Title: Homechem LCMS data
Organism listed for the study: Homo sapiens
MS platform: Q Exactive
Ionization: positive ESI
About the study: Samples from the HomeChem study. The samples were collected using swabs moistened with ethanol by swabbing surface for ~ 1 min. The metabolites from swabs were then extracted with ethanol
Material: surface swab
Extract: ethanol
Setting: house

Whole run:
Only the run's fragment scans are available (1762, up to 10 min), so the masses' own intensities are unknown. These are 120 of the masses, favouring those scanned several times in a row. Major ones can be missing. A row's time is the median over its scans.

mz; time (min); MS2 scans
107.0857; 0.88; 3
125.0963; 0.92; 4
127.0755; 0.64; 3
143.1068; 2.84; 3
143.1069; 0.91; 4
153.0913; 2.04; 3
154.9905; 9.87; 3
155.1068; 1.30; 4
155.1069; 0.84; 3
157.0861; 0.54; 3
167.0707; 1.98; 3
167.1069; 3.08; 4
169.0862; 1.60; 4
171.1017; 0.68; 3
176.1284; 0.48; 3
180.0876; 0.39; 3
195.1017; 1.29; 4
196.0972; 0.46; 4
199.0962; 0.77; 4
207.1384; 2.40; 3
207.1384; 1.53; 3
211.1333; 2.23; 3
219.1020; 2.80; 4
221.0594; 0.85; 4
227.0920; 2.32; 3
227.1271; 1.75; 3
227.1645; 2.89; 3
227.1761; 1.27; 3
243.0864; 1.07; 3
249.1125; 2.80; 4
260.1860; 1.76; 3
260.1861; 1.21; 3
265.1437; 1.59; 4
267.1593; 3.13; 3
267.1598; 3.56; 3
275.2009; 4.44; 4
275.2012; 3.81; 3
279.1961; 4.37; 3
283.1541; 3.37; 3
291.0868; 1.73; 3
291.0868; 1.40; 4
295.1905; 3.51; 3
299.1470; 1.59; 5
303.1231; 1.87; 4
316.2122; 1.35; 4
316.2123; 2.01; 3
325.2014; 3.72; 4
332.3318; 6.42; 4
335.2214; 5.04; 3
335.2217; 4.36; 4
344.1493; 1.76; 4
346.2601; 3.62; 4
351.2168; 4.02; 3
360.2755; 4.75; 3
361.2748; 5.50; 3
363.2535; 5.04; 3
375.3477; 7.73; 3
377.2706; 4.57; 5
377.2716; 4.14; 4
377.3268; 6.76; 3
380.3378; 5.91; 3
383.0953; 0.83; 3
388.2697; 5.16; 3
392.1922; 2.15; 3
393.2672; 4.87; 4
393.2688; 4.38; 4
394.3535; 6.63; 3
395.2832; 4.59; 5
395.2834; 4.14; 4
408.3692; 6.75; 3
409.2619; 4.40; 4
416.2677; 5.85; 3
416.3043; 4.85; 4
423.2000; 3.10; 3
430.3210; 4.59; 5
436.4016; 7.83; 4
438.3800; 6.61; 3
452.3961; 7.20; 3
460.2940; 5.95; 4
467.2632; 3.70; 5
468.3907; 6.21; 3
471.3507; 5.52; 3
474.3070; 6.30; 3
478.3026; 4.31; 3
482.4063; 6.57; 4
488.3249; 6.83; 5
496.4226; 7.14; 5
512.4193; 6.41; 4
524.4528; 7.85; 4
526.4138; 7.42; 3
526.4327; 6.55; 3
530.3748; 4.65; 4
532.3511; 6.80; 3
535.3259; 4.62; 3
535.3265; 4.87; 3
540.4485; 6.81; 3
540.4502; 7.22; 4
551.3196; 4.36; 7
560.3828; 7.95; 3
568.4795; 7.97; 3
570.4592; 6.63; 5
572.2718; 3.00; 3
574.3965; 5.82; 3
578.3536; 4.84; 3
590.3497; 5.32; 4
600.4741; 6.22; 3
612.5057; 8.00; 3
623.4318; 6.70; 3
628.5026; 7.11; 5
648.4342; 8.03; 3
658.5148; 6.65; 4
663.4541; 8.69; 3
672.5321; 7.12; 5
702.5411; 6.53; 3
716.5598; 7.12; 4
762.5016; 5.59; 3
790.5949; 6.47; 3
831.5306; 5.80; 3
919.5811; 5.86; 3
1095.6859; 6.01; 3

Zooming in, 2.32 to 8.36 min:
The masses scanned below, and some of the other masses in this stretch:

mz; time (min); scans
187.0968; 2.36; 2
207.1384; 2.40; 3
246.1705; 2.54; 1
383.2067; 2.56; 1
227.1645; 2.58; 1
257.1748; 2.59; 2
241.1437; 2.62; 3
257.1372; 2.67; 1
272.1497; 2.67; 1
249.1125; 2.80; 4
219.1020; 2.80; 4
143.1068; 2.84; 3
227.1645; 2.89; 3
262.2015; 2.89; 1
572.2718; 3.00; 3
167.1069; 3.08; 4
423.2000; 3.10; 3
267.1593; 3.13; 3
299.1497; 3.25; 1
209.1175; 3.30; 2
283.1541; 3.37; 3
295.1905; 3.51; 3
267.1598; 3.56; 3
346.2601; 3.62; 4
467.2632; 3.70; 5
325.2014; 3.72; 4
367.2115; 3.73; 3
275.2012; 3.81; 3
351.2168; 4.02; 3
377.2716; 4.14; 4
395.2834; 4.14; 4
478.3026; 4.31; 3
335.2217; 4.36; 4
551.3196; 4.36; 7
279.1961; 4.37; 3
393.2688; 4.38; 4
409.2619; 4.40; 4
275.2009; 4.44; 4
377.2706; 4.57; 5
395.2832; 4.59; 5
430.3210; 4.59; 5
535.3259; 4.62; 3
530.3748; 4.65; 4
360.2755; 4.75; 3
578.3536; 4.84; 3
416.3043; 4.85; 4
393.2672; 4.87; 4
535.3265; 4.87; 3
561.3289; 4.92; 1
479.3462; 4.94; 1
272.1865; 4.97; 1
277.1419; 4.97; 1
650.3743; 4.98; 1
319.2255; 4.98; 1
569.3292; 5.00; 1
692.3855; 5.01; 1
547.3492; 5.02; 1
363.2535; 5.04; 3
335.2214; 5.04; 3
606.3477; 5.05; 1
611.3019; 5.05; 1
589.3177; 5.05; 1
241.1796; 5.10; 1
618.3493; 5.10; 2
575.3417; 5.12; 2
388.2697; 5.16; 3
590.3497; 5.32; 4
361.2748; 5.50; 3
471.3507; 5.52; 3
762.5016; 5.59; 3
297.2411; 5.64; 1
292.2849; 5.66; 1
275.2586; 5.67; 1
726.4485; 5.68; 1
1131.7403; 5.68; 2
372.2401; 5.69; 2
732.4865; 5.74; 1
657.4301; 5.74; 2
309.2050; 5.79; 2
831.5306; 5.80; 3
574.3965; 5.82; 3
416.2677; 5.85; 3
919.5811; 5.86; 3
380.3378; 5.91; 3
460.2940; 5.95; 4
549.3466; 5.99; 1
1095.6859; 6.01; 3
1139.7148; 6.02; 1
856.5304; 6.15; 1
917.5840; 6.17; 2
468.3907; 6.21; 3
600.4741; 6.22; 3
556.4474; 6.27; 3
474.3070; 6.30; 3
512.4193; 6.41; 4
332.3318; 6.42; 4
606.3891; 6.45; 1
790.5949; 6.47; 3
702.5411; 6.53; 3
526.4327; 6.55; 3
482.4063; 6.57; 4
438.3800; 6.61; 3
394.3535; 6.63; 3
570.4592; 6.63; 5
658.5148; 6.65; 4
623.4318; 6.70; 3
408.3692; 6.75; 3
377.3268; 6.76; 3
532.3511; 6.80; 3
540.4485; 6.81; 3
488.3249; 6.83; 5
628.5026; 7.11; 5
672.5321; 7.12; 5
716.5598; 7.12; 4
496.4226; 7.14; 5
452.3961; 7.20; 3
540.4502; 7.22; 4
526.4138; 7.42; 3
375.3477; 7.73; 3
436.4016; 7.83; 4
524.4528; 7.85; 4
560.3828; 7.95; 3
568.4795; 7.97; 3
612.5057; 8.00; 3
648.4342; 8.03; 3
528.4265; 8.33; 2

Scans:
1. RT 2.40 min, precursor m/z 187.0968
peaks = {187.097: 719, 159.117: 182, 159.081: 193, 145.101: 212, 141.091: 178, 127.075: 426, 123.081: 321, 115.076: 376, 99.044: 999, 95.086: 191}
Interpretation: Likely formula C9H14O4 ([M+H]+, ion C9H15O4+). Estimated probability 0.77.
Fragment ions: 187.097 C9H15O4+ precursor; 141.091 C8H13O2+ (CH2O2 lost); 127.075 C7H11O2+ (C2H4O2 lost); 115.076 C6H11O2+ (C3H4O2 lost); 99.044 C5H7O2+ (C4H8O2 lost); 95.086 C7H11+ (C2H4O4 lost)

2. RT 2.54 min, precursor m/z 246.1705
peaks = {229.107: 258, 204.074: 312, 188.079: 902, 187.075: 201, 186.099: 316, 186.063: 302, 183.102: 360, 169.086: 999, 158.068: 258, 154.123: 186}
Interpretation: Likely formula C12H20O4 ([M+NH4]+, ion C12H24NO4+). Some main peaks are unassigned, so the spectrum may be mixed.

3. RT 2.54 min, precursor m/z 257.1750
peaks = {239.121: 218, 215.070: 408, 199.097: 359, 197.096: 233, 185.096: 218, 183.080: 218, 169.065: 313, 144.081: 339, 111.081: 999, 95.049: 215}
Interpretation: Ion formula C14H25O4+; adduct and structure open. This scan alone may not settle the call. Estimated probability 0.92.
Fragment ions: 199.097 C10H15O4+ (C4H10 lost); 111.081 C7H11O+; 95.049 C6H7O+

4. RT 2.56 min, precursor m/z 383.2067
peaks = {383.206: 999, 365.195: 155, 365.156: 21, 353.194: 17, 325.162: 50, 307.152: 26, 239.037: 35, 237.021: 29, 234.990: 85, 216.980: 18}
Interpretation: Likely formula C18H32O7 ([M+Na]+, ion C18H32NaO7+). Estimated probability 0.91.
Fragment ions: 383.206 C18H32NaO7+ precursor; 365.195 C18H30NaO6+ (H2O lost); 353.194 C17H30NaO6+ (CH2O lost); 325.162 C15H26NaO6+ (C3H6O lost); 307.152 C15H24NaO5+ (C3H8O2 lost)

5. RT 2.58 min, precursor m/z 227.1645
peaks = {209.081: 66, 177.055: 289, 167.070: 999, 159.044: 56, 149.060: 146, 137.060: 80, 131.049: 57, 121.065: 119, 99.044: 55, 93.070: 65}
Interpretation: Ion formula C13H23O3+; adduct and structure open. This scan alone may not settle the call. Some main peaks are unassigned, so the spectrum may be mixed.

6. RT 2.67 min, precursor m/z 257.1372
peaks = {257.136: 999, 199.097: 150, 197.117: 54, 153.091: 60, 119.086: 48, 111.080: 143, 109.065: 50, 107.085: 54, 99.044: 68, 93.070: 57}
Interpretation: Ion formula probably C11H22NaO5+. This ion alone may not settle the call. Estimated probability 0.73.
Fragment ions: 257.136 C11H22NaO5+ precursor; 197.117 C11H17O3+; 153.091 C9H13O2+; 119.086 C9H11+; 111.080 C7H11O+; 109.065 C7H9O+; 107.085 C8H11+; 99.044 C5H7O2+; 93.070 C7H9+

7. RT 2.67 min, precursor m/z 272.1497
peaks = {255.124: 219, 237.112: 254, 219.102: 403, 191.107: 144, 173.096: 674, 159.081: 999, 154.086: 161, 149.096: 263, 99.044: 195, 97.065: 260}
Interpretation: Likely formula C13H18O5 ([M+NH4]+, ion C13H22NO5+). Estimated probability 0.73.
Fragment ions: 255.124 C13H19O5+ (NH3 lost); 237.112 C13H17O4+ (H2O + NH3 lost); 219.102 C13H15O3+ (2 H2O + NH3 lost); 191.107 C12H15O2+; 173.096 C12H13O+; 159.081 C11H11O+; 154.086 C8H12NO2+; 149.096 C10H13O+; 99.044 C5H7O2+; 97.065 C6H9O+

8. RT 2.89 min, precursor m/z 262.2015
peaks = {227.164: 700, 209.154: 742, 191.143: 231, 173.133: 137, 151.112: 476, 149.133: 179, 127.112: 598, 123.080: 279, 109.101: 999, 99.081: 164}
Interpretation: Likely formula C13H24O4 ([M+NH4]+, ion C13H28NO4+). Estimated probability 0.98.
Fragment ions: 227.164 C13H23O3+ (H2O + NH3 lost); 209.154 C13H21O2+ (2 H2O + NH3 lost); 191.143 C13H19O+; 173.133 C13H17+; 151.112 C10H15O+; 149.133 C11H17+; 127.112 C8H15O+; 109.101 C8H13+; 99.081 C6H11O+
Candidates for C13H24O4 [M+NH4]+, with the chance of each: CC(=O)CCC(O)C1(C)CCC(C(C)(C)O)O1, p=0.11; none of these, p=0.89

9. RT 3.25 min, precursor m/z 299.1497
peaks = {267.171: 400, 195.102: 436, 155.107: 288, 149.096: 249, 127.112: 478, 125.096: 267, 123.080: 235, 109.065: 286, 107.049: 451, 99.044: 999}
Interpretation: Likely formula C15H22O6 ([M+H]+, ion C15H23O6+). Estimated probability 0.73.
Fragment ions: 195.102 C11H15O3+; 155.107 C9H15O2+; 149.096 C10H13O+; 127.112 C8H15O+; 109.065 C7H9O+; 107.049 C7H7O+; 99.044 C5H7O2+

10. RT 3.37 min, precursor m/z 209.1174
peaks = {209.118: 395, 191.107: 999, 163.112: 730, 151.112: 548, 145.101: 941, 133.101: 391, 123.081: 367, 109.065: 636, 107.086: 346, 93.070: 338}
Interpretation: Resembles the [M+H]+ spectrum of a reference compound (CC(C(=O)O)=C1CCC2(C)CCC(=O)C(C)C2C1=O, m/z 265.1434); the precursor differs by -C3H4O. Likely C12H16O3, observed as [M+H]+. The scaffold is a hypothesis.
Fragment ions: 209.118 C12H17O3+ precursor; 191.107 C12H15O2+ (H2O lost); 163.112 C11H15O+ (CH2O2 lost); 145.101 C11H13+ (CH2O2 + H2O lost); 133.101 C10H13+ (C2H4O3 lost); 109.065 C7H9O+; 107.086 C8H11+; 93.070 C7H9+

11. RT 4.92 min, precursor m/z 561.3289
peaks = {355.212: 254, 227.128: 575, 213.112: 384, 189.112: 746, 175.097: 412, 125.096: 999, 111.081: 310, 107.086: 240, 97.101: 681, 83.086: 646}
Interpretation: Ion formula probably C28H49O11+.
Fragment ions: 355.212 C19H31O6+; 227.128 C12H19O4+; 213.112 C11H17O4+; 189.112 C9H17O4+; 175.097 C8H15O4+; 111.081 C7H11O+; 107.086 C8H11+; 97.101 C7H13+; 83.086 C6H11+

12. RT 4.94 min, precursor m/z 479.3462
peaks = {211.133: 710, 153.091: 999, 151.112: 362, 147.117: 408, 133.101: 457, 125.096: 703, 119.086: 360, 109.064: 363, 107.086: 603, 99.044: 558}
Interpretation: Small ions: 151.112 C10H15O+, 147.117 C11H15+, 133.101 C10H13+, 119.086 C9H11+, 107.086 C8H11+, 99.044 C5H7O2+.

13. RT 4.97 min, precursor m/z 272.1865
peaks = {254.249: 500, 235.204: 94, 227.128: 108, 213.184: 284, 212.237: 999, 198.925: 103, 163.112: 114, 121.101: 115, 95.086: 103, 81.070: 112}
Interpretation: Ion formula C14H26NO4+; adduct and structure open. This scan alone may not settle the call.

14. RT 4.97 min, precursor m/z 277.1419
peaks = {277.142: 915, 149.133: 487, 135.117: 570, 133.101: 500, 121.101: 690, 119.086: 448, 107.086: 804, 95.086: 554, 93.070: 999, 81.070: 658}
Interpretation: Likely formula C14H22O4 ([M+Na]+, ion C14H22NaO4+). Estimated probability 0.86.
Fragment ions: 277.142 C14H22NaO4+ precursor; 149.133 C11H17+; 135.117 C10H15+; 133.101 C10H13+; 119.086 C9H11+; 107.086 C8H11+; 95.086 C7H11+; 93.070 C7H9+; 81.070 C6H9+

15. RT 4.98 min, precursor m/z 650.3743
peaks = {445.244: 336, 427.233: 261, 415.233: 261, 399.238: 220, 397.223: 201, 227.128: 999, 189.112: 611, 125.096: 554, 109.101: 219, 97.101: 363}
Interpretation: Ion formula probably C31H56NO13+.
Fragment ions: 445.244 C22H37O9+; 427.233 C22H35O8+; 415.233 C21H35O8+; 399.238 C21H35O7+; 397.223 C21H33O7+; 227.128 C12H19O4+; 189.112 C9H17O4+; 109.101 C8H13+; 97.101 C7H13+

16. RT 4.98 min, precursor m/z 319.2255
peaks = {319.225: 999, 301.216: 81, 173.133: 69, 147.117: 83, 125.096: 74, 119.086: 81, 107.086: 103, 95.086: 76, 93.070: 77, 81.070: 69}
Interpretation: Ion formula C20H31O3+; adduct and structure open. This scan alone may not settle the call. Estimated probability 0.95.
Fragment ions: 319.225 C20H31O3+ precursor; 301.216 C20H29O2+ (H2O lost); 173.133 C13H17+; 147.117 C11H15+; 119.086 C9H11+; 107.086 C8H11+; 95.086 C7H11+; 93.070 C7H9+; 81.070 C6H9+

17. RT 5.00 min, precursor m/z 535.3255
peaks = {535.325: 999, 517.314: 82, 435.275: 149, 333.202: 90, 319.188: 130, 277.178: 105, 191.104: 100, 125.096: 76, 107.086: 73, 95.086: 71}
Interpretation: Ion formula probably C30H47O8+. This scan alone may not settle the call. Estimated probability 0.76.
Fragment ions: 535.325 C30H47O8+ precursor; 517.314 C30H45O7+ (H2O lost); 435.275 C25H39O6+; 107.086 C8H11+; 95.086 C7H11+
Candidates for C30H46O8 [M+H]+, with the chance of each: Cucurbitacin H, CC1(C)C(=O)C(O)CC2C1=CCC1C2(C)C(=O)CC2(C)C(C(C)(O)C(=O)CC(O)C(C)(C)O)C(O)CC12C, p=0.10; CC(C)(O)C(O)CC(=O)C(C)(O)C1C(O)CC2(C)C3CC=C4C(CC(=O)C(O)C4(C)C)C3(C)C(=O)CC12C, p=0.08; none of these, p=0.82

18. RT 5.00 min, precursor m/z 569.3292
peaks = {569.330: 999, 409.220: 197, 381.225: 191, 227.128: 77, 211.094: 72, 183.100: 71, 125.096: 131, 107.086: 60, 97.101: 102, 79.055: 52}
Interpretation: Ion formula probably C28H50NaO10+.
Fragment ions: 569.330 C28H50NaO10+ precursor; 409.220 C20H34NaO7+; 381.225 C19H34NaO6+; 227.128 C12H19O4+; 211.094 C9H16NaO4+; 183.100 C8H16NaO3+; 107.086 C8H11+; 97.101 C7H13+; 79.055 C6H7+

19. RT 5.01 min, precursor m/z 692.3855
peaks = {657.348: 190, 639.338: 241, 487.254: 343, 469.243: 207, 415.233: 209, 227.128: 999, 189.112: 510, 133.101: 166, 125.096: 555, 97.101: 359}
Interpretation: Likely formula C33H54O14 ([M+NH4]+, ion C33H58NO14+). This scan alone may not settle the call. Estimated probability 0.77.
Fragment ions: 657.348 C33H53O13+ (H2O + NH3 lost); 639.338 C33H51O12+ (2 H2O + NH3 lost); 487.254 C24H39O10+; 469.243 C24H37O9+; 415.233 C21H35O8+; 227.128 C12H19O4+; 189.112 C9H17O4+; 133.101 C10H13+; 97.101 C7H13+

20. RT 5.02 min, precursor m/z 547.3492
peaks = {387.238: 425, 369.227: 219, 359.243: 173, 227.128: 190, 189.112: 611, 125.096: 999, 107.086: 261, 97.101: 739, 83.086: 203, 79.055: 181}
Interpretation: Likely formula C28H50O10 ([M+H]+, ion C28H51O10+). Estimated probability 0.84.
Fragment ions: 387.238 C20H35O7+; 369.227 C20H33O6+; 359.243 C19H35O6+; 227.128 C12H19O4+; 189.112 C9H17O4+; 107.086 C8H11+; 97.101 C7H13+; 83.086 C6H11+; 79.055 C6H7+

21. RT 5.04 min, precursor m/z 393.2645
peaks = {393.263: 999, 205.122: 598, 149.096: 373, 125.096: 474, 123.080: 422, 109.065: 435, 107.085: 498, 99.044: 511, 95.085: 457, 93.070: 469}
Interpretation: Ion formula probably C23H37O5+. This scan alone may not settle the call. Estimated probability 0.76.
Fragment ions: 393.263 C23H37O5+ precursor; 205.122 C13H17O2+; 149.096 C10H13O+; 109.065 C7H9O+; 107.085 C8H11+; 99.044 C5H7O2+; 95.085 C7H11+; 93.070 C7H9+

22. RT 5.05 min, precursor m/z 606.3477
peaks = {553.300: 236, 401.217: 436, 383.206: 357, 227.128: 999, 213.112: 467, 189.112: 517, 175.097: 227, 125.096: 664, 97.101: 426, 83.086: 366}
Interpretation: Ion formula probably C29H52NO12+.
Fragment ions: 553.300 C29H45O10+ (2 H2O + NH3 lost); 401.217 C20H33O8+; 383.206 C20H31O7+; 227.128 C12H19O4+; 213.112 C11H17O4+; 189.112 C9H17O4+; 175.097 C8H15O4+; 97.101 C7H13+; 83.086 C6H11+

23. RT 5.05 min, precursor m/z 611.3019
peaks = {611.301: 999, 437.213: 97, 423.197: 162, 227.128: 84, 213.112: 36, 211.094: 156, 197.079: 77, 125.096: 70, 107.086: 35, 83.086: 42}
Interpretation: Ion formula probably C29H48NaO12+. Estimated probability 0.88.
Fragment ions: 611.301 C29H48NaO12+ precursor; 437.213 C21H34NaO8+; 227.128 C12H19O4+; 213.112 C11H17O4+; 211.094 C9H16NaO4+; 197.079 C8H14NaO4+; 107.086 C8H11+; 83.086 C6H11+

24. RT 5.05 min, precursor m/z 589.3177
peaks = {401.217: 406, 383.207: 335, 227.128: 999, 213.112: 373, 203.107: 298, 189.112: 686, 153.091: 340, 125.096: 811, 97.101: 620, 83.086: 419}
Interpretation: Small ions: 97.101 C7H13+, 83.086 C6H11+.

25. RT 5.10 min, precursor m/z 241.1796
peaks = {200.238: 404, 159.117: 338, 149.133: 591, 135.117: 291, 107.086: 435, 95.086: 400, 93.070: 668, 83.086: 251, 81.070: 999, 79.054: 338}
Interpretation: A weak lead: FA 12:2;O ethyl ester, C14H24O3, [M+H]+. Estimated probability 0.58.
Fragment ions: 159.117 C12H15+; 149.133 C11H17+ (C3H8O3 lost); 135.117 C10H15+; 107.086 C8H11+; 95.086 C7H11+; 93.070 C7H9+; 83.086 C6H11+; 81.070 C6H9+; 79.054 C6H7+

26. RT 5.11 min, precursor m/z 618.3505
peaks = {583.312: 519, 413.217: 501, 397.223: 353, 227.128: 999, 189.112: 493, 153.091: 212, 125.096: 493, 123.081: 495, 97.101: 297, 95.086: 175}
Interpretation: Losses from the precursor: H2O + NH3 to 583.312. Small ions: 97.101 C7H13+, 95.086 C7H11+. Ranked ion formulas (unconfirmed): C30H52NO12+, score 0.33.

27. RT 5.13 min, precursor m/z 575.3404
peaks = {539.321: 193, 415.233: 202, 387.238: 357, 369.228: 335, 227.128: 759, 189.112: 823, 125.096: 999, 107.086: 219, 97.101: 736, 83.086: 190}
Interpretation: Ion formula probably C29H51O11+.
Fragment ions: 539.321 C29H47O9+ (2 H2O lost); 415.233 C21H35O8+; 387.238 C20H35O7+; 369.228 C20H33O6+; 227.128 C12H19O4+; 189.112 C9H17O4+; 107.086 C8H11+; 97.101 C7H13+; 83.086 C6H11+

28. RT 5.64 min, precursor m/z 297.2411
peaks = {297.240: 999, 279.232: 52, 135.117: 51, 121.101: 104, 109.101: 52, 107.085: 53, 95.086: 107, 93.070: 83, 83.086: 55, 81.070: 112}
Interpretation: Small ions: 135.117 C10H15+, 109.101 C8H13+, 107.085 C8H11+, 95.086 C7H11+, 93.070 C7H9+, 83.086 C6H11+, 81.070 C6H9+.

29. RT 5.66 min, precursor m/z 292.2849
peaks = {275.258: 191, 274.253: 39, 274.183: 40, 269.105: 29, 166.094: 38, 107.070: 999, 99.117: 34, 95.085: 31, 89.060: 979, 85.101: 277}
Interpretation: Tentatively 2-(2-dodecoxyethoxy)ethanol, CCCCCCCCCCCCOCCOCCO or a related isomer (C16H34O3, [M+NH4]+). Estimated probability 0.53.
Fragment ions: 275.258 C16H35O3+ (NH3 lost); 107.070 C4H11O3+; 85.101 C6H13+

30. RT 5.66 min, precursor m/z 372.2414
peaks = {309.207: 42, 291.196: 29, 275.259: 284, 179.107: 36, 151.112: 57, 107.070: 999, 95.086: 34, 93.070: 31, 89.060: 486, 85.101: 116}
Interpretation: [M+NH4]+ of C16H34O6S; probably 2-(2-dodecoxyethoxy)ethyl hydrogen sulfate, CCCCCCCCCCCCOCCOCCOS(=O)(=O)O or a near isomer. Estimated probability 0.73. Class: Organic sulfuric acids and derivatives.
Fragment ions: 275.259 C16H35O3+ (H3NO3S lost); 151.112 C10H15O+; 107.070 C4H11O3+; 89.060 C4H9O2+; 85.101 C6H13+

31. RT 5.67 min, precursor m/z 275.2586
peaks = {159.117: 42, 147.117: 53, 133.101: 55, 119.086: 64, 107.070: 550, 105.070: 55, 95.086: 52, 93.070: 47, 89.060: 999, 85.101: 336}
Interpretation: Elutes with scan 29, and together they fit one molecule, C16H34O3, as [M+NH4]+ there and [M+H]+ here. Tentatively 2-(2-dodecoxyethoxy)ethanol, CCCCCCCCCCCCOCCOCCO or a related isomer (C16H34O3, [M+H]+). Estimated probability 0.52.
Fragment ions: 107.070 C4H11O3+; 95.086 C7H11+; 93.070 C7H9+; 85.101 C6H13+
Candidates for C16H34O3 [M+H]+, with the chance of each: 2-(2-dodecoxyethoxy)ethanol, CCCCCCCCCCCCOCCOCCO, p=0.42; none of these, p=0.58

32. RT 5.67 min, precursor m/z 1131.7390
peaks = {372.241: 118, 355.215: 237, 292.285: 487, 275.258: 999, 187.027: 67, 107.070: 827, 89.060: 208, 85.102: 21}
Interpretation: Small ions: 107.070 C4H11O3+, 89.060 C4H9O2+.

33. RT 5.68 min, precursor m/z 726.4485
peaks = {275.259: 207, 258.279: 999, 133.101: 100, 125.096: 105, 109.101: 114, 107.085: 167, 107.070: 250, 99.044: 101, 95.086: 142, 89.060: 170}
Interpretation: Elutes with scan 30, and the two masses fit one molecule, C16H34O6S, as [M+NH4]+ there and [2M+NH4]+ here. Tentatively 2-(2-dodecoxyethoxy)ethyl hydrogen sulfate, CCCCCCCCCCCCOCCOCCOS(=O)(=O)O or a related isomer (C16H34O6S, [2M+NH4]+). This ion alone may not settle the call. Estimated probability 0.65.
Fragment ions: 275.259 C16H35O3+; 258.279 C16H36NO+; 133.101 C10H13+; 109.101 C8H13+; 107.085 C8H11+; 107.070 C4H11O3+; 99.044 C5H7O2+; 95.086 C7H11+; 89.060 C4H9O2+

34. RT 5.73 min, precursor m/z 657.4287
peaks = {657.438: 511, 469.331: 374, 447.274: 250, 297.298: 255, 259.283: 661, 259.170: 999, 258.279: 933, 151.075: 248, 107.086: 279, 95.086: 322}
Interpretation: Small ions: 107.086 C8H11+, 95.086 C7H11+.

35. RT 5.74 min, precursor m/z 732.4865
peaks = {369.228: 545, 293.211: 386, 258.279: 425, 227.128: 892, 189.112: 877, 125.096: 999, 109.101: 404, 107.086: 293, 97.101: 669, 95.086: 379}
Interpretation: Small ions: 109.101 C8H13+, 107.086 C8H11+, 97.101 C7H13+, 95.086 C7H11+. Ranked ion formulas (unconfirmed): C45H66NO7+, score 0.08.

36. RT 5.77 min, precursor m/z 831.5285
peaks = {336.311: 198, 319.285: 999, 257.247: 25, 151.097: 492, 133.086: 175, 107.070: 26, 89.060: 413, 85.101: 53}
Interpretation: Small ions: 133.086 C6H13O3+, 89.060 C4H9O2+, 85.101 C6H13+.

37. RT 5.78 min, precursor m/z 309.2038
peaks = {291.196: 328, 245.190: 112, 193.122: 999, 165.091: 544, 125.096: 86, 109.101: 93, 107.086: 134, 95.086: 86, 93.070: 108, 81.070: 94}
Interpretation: Small ions: 109.101 C8H13+, 107.086 C8H11+, 95.086 C7H11+, 93.070 C7H9+, 81.070 C6H9+.

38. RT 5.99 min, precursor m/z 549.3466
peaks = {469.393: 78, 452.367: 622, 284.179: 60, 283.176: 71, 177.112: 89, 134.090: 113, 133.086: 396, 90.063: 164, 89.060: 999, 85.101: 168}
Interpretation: Ion formula probably C27H50NO10+.

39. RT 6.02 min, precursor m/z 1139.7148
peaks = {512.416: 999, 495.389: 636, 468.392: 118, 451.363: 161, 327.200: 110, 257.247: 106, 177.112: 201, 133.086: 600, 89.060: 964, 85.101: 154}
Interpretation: Small ions: 133.086 C6H13O3+, 89.060 C4H9O2+, 85.101 C6H13+.

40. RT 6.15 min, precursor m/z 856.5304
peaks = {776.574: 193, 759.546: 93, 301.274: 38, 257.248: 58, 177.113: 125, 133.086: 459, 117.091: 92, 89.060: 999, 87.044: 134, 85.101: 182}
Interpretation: Tentatively CCCCCCCCCCCCOCCOCCOCCOCCOCCOCCOCCOCCOCCOCCOCCOCCOCCOS(=O)(=O)O or a related isomer (C38H78O17S, [M+NH4]+). Estimated probability 0.53.
Fragment ions: 759.546 C38H79O14+ (H3NO3S lost); 257.248 C16H33O2+; 177.113 C8H17O4+; 133.086 C6H13O3+; 117.091 C6H13O2+; 89.060 C4H9O2+; 87.044 C4H7O2+; 85.101 C6H13+

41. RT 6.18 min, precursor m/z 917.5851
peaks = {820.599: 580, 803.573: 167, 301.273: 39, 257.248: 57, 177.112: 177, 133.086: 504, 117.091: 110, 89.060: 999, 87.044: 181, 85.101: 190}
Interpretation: Small ions: 133.086 C6H13O3+, 117.091 C6H13O2+, 89.060 C4H9O2+, 87.044 C4H7O2+, 85.101 C6H13+.

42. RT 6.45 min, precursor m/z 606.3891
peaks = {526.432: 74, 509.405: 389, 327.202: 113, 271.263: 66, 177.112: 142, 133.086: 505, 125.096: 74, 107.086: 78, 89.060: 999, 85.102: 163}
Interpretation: Tentatively CCCCCCCCCCCCCOCCOCCOCCOCCOCCOCCOCCOS(=O)(=O)O or a related isomer (C27H56O11S, [M+NH4]+). Estimated probability 0.51.
Fragment ions: 509.405 C27H57O8+ (H3NO3S lost); 327.202 C14H31O8+; 271.263 C17H35O2+; 177.112 C8H17O4+; 133.086 C6H13O3+; 107.086 C8H11+; 89.060 C4H9O2+; 85.102 C6H13+
Candidates for C27H56O11S [M+NH4]+, with the chance of each: CCCCCCCCCCCCCOCCOCCOCCOCCOCCOCCOCCOS(=O)(=O)O, p=0.41; none of these, p=0.59

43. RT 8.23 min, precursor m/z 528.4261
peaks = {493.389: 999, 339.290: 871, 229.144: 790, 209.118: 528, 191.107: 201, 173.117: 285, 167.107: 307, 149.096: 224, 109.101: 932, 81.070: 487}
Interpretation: Ion formula C30H58NO6+; adduct and structure open. Estimated probability 1.00. Class: Glycerolipids.
Fragment ions: 493.389 C30H53O5+ (H2O + NH3 lost); 339.290 C21H39O3+; 229.144 C12H21O4+; 209.118 C12H17O3+; 191.107 C12H15O2+; 173.117 C9H17O3+; 167.107 C10H15O2+; 149.096 C10H13O+; 109.101 C8H13+; 81.070 C6H9+

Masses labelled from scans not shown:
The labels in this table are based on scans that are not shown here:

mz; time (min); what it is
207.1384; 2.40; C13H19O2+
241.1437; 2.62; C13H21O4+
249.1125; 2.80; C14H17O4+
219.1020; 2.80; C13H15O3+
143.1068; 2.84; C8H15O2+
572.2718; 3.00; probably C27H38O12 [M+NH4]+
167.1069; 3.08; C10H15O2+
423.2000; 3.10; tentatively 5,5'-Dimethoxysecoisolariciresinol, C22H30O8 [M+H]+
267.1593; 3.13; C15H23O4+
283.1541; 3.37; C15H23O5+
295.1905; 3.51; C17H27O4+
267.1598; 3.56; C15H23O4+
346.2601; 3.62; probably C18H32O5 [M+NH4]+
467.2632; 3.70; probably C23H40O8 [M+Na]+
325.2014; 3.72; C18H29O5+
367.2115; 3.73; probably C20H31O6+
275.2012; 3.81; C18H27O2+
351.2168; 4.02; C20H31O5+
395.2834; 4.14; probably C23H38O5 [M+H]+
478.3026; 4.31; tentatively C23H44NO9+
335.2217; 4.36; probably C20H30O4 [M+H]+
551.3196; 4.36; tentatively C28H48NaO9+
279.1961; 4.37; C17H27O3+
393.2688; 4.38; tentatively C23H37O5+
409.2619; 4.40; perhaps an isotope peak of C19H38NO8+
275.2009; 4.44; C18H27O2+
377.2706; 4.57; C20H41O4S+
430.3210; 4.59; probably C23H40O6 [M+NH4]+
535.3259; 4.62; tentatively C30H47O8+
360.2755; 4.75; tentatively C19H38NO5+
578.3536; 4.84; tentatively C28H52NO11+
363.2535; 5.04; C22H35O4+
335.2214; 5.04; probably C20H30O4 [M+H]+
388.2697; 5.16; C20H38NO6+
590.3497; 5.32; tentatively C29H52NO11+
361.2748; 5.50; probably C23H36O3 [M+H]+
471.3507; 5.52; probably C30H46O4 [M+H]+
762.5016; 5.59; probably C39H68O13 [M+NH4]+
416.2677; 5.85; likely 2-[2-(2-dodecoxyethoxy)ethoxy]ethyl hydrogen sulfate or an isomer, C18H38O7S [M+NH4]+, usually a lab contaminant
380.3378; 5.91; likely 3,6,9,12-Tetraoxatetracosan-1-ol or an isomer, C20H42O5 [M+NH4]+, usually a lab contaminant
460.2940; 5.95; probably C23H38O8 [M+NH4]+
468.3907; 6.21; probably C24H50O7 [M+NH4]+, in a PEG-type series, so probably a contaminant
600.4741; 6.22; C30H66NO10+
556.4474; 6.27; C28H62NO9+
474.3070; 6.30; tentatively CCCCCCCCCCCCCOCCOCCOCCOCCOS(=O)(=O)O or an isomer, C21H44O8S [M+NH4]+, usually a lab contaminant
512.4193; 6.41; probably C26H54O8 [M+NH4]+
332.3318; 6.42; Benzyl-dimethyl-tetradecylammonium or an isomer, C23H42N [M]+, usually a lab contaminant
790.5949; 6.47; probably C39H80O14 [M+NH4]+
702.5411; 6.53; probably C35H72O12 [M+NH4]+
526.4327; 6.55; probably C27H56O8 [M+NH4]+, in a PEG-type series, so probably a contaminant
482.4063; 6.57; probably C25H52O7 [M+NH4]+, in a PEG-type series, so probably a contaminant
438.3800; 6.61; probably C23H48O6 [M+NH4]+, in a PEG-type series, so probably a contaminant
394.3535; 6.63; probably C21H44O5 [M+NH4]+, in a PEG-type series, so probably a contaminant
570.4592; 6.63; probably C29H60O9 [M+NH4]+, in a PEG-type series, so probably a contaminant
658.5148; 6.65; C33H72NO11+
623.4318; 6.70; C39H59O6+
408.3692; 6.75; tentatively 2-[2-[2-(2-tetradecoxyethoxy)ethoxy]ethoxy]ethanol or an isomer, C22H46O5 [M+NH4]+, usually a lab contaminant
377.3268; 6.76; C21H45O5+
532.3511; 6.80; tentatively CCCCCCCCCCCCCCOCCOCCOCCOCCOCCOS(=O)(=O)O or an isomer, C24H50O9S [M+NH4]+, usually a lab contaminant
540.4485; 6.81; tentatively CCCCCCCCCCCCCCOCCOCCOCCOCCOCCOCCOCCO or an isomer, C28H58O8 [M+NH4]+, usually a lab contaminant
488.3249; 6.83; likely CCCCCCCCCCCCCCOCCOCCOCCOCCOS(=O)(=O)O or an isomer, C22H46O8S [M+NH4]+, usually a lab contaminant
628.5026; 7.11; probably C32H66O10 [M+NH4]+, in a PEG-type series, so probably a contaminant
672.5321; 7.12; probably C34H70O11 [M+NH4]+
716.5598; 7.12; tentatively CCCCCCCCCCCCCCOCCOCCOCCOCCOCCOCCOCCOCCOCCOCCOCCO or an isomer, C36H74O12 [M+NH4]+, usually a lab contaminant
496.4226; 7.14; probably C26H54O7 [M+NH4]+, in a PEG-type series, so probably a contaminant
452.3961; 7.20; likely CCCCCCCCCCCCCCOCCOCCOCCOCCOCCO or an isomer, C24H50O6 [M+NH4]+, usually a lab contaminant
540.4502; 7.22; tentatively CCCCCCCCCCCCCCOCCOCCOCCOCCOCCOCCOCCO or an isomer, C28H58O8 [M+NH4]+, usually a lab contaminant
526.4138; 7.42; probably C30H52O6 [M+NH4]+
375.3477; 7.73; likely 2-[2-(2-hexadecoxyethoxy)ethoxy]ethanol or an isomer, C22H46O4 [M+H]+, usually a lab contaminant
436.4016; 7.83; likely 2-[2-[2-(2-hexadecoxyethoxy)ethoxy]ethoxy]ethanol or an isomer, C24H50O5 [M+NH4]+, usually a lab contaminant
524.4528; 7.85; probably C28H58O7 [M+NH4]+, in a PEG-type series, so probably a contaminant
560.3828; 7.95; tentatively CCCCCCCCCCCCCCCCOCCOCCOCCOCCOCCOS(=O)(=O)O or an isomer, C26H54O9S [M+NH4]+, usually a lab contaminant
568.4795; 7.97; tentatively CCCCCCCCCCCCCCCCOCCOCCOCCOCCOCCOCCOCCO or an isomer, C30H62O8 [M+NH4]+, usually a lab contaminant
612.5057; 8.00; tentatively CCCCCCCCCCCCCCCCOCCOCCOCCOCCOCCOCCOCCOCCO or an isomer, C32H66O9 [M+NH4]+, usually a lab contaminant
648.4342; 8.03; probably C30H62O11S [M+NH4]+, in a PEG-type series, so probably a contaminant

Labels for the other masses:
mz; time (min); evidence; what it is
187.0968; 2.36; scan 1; probably C9H14O4 [M+H]+
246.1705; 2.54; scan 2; probably C12H20O4 [M+NH4]+ (the spectrum may be mixed)
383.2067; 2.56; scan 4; probably C18H32O7 [M+Na]+
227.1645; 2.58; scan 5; probably C13H23O3+ (the spectrum may be mixed)
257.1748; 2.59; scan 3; probably C14H25O4+
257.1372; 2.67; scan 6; tentatively C11H22NaO5+
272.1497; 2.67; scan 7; probably C13H18O5 [M+NH4]+
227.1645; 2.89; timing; probably [M+H-H2O]+ of the molecule that gives 262.2015 (C13H24O4)
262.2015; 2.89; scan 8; probably C13H24O4 [M+NH4]+
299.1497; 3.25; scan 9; probably C15H22O6 [M+H]+
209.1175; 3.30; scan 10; probably C12H16O3 [M+H]+
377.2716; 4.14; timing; probably [M+H-H2O]+ of the molecule that gives 395.2834 (C23H38O5)
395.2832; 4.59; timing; probably [M+H-H2O]+ of the molecule that gives 430.3210 (C23H40O6)
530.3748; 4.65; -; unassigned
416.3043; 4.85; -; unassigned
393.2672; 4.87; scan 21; tentatively C23H37O5+
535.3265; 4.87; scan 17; tentatively C30H47O8+
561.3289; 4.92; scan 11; tentatively C28H49O11+
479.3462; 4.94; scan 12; unassigned
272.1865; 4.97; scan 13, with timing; probably [M+NH4]+ of the molecule that gives 277.1419 (C14H22O4)
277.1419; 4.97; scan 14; probably C14H22O4 [M+Na]+
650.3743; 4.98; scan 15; tentatively C31H56NO13+
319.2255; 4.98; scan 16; probably C20H31O3+
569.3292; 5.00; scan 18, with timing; probably [M+Na]+ of the molecule that gives 547.3492 (C28H50O10)
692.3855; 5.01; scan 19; probably C33H54O14 [M+NH4]+
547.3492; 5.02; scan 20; probably C28H50O10 [M+H]+
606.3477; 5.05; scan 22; tentatively C29H52NO12+
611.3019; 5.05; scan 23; tentatively C29H48NaO12+
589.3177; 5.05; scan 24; unassigned
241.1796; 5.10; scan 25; tentatively FA 12:2;O ethyl ester, C14H24O3 [M+H]+
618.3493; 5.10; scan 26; unassigned
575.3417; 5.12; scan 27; tentatively C29H51O11+
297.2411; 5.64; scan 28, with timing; probably [M+Na]+ of the molecule that gives 275.2586 (tentatively 2-(2-dodecoxyethoxy)ethanol or an isomer), usually a lab contaminant
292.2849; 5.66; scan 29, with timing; probably [M+NH4]+ of the molecule that gives 275.2586 (tentatively 2-(2-dodecoxyethoxy)ethanol or an isomer), usually a lab contaminant
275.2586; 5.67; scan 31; tentatively 2-(2-dodecoxyethoxy)ethanol or an isomer, C16H34O3 [M+H]+, usually a lab contaminant
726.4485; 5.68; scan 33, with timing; probably [2M+NH4]+ of the molecule that gives 372.2401 (likely 2-(2-dodecoxyethoxy)ethyl hydrogen sulfate or an isomer), usually a lab contaminant
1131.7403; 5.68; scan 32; unassigned
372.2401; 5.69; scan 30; likely 2-(2-dodecoxyethoxy)ethyl hydrogen sulfate or an isomer, C16H34O6S [M+NH4]+, usually a lab contaminant
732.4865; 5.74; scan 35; unassigned
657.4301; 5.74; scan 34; unassigned
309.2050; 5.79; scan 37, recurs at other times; unassigned (perhaps background, or a peak's tail)
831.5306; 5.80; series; likely a PEG-type polymer or detergent, in a series with steps of C2H4O
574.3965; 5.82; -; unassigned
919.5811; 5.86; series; likely a PEG-type polymer or detergent, in a series with steps of C2H4O
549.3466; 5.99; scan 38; perhaps an isotope peak of C27H50NO10+
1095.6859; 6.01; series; likely a PEG-type polymer or detergent, in a series with steps of C2H4O
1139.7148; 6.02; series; likely a PEG-type polymer or detergent, in a series with steps of C2H4O
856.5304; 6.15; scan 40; tentatively CCCCCCCCCCCCOCCOCCOCCOCCOCCOCCOCCOCCOCCOCCOCCOCCOCCOS(=O)(=O)O or an isomer, C38H78O17S [M+NH4]+, usually a lab contaminant
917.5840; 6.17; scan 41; unassigned
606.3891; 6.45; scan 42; tentatively CCCCCCCCCCCCCOCCOCCOCCOCCOCCOCCOCCOS(=O)(=O)O or an isomer, C27H56O11S [M+NH4]+, usually a lab contaminant
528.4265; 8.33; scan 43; C30H58NO6+

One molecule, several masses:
- At 2.89 min, 2 masses probably come from one molecule, C13H24O4: 262.2015 [M+NH4]+ and 227.1645 [M+H-H2O]+.
- At 4.14 min, 2 masses probably come from one molecule, C23H38O5: 395.2834 [M+H]+ and 377.2716 [M+H-H2O]+.
- At 4.59 min, 2 masses probably come from one molecule, C23H40O6: 430.3210 [M+NH4]+ and 395.2832 [M+H-H2O]+.
- At 4.97 min, 2 masses probably come from one molecule, C14H22O4: 277.1419 [M+Na]+ and 272.1865 [M+NH4]+.
- At 5.02 min, 2 masses probably come from one molecule, C28H50O10: 547.3492 [M+H]+ and 569.3292 [M+Na]+.
- At 5.67 min, 3 masses probably come from one molecule, tentatively 2-(2-dodecoxyethoxy)ethanol or an isomer (C16H34O3), usually a lab contaminant: 275.2586 [M+H]+, 297.2411 [M+Na]+ and 292.2849 [M+NH4]+.
- At 5.69 min, 2 masses probably come from one molecule, likely 2-(2-dodecoxyethoxy)ethyl hydrogen sulfate or an isomer (C16H34O6S), usually a lab contaminant: 372.2401 [M+NH4]+ and 726.4485 [2M+NH4]+.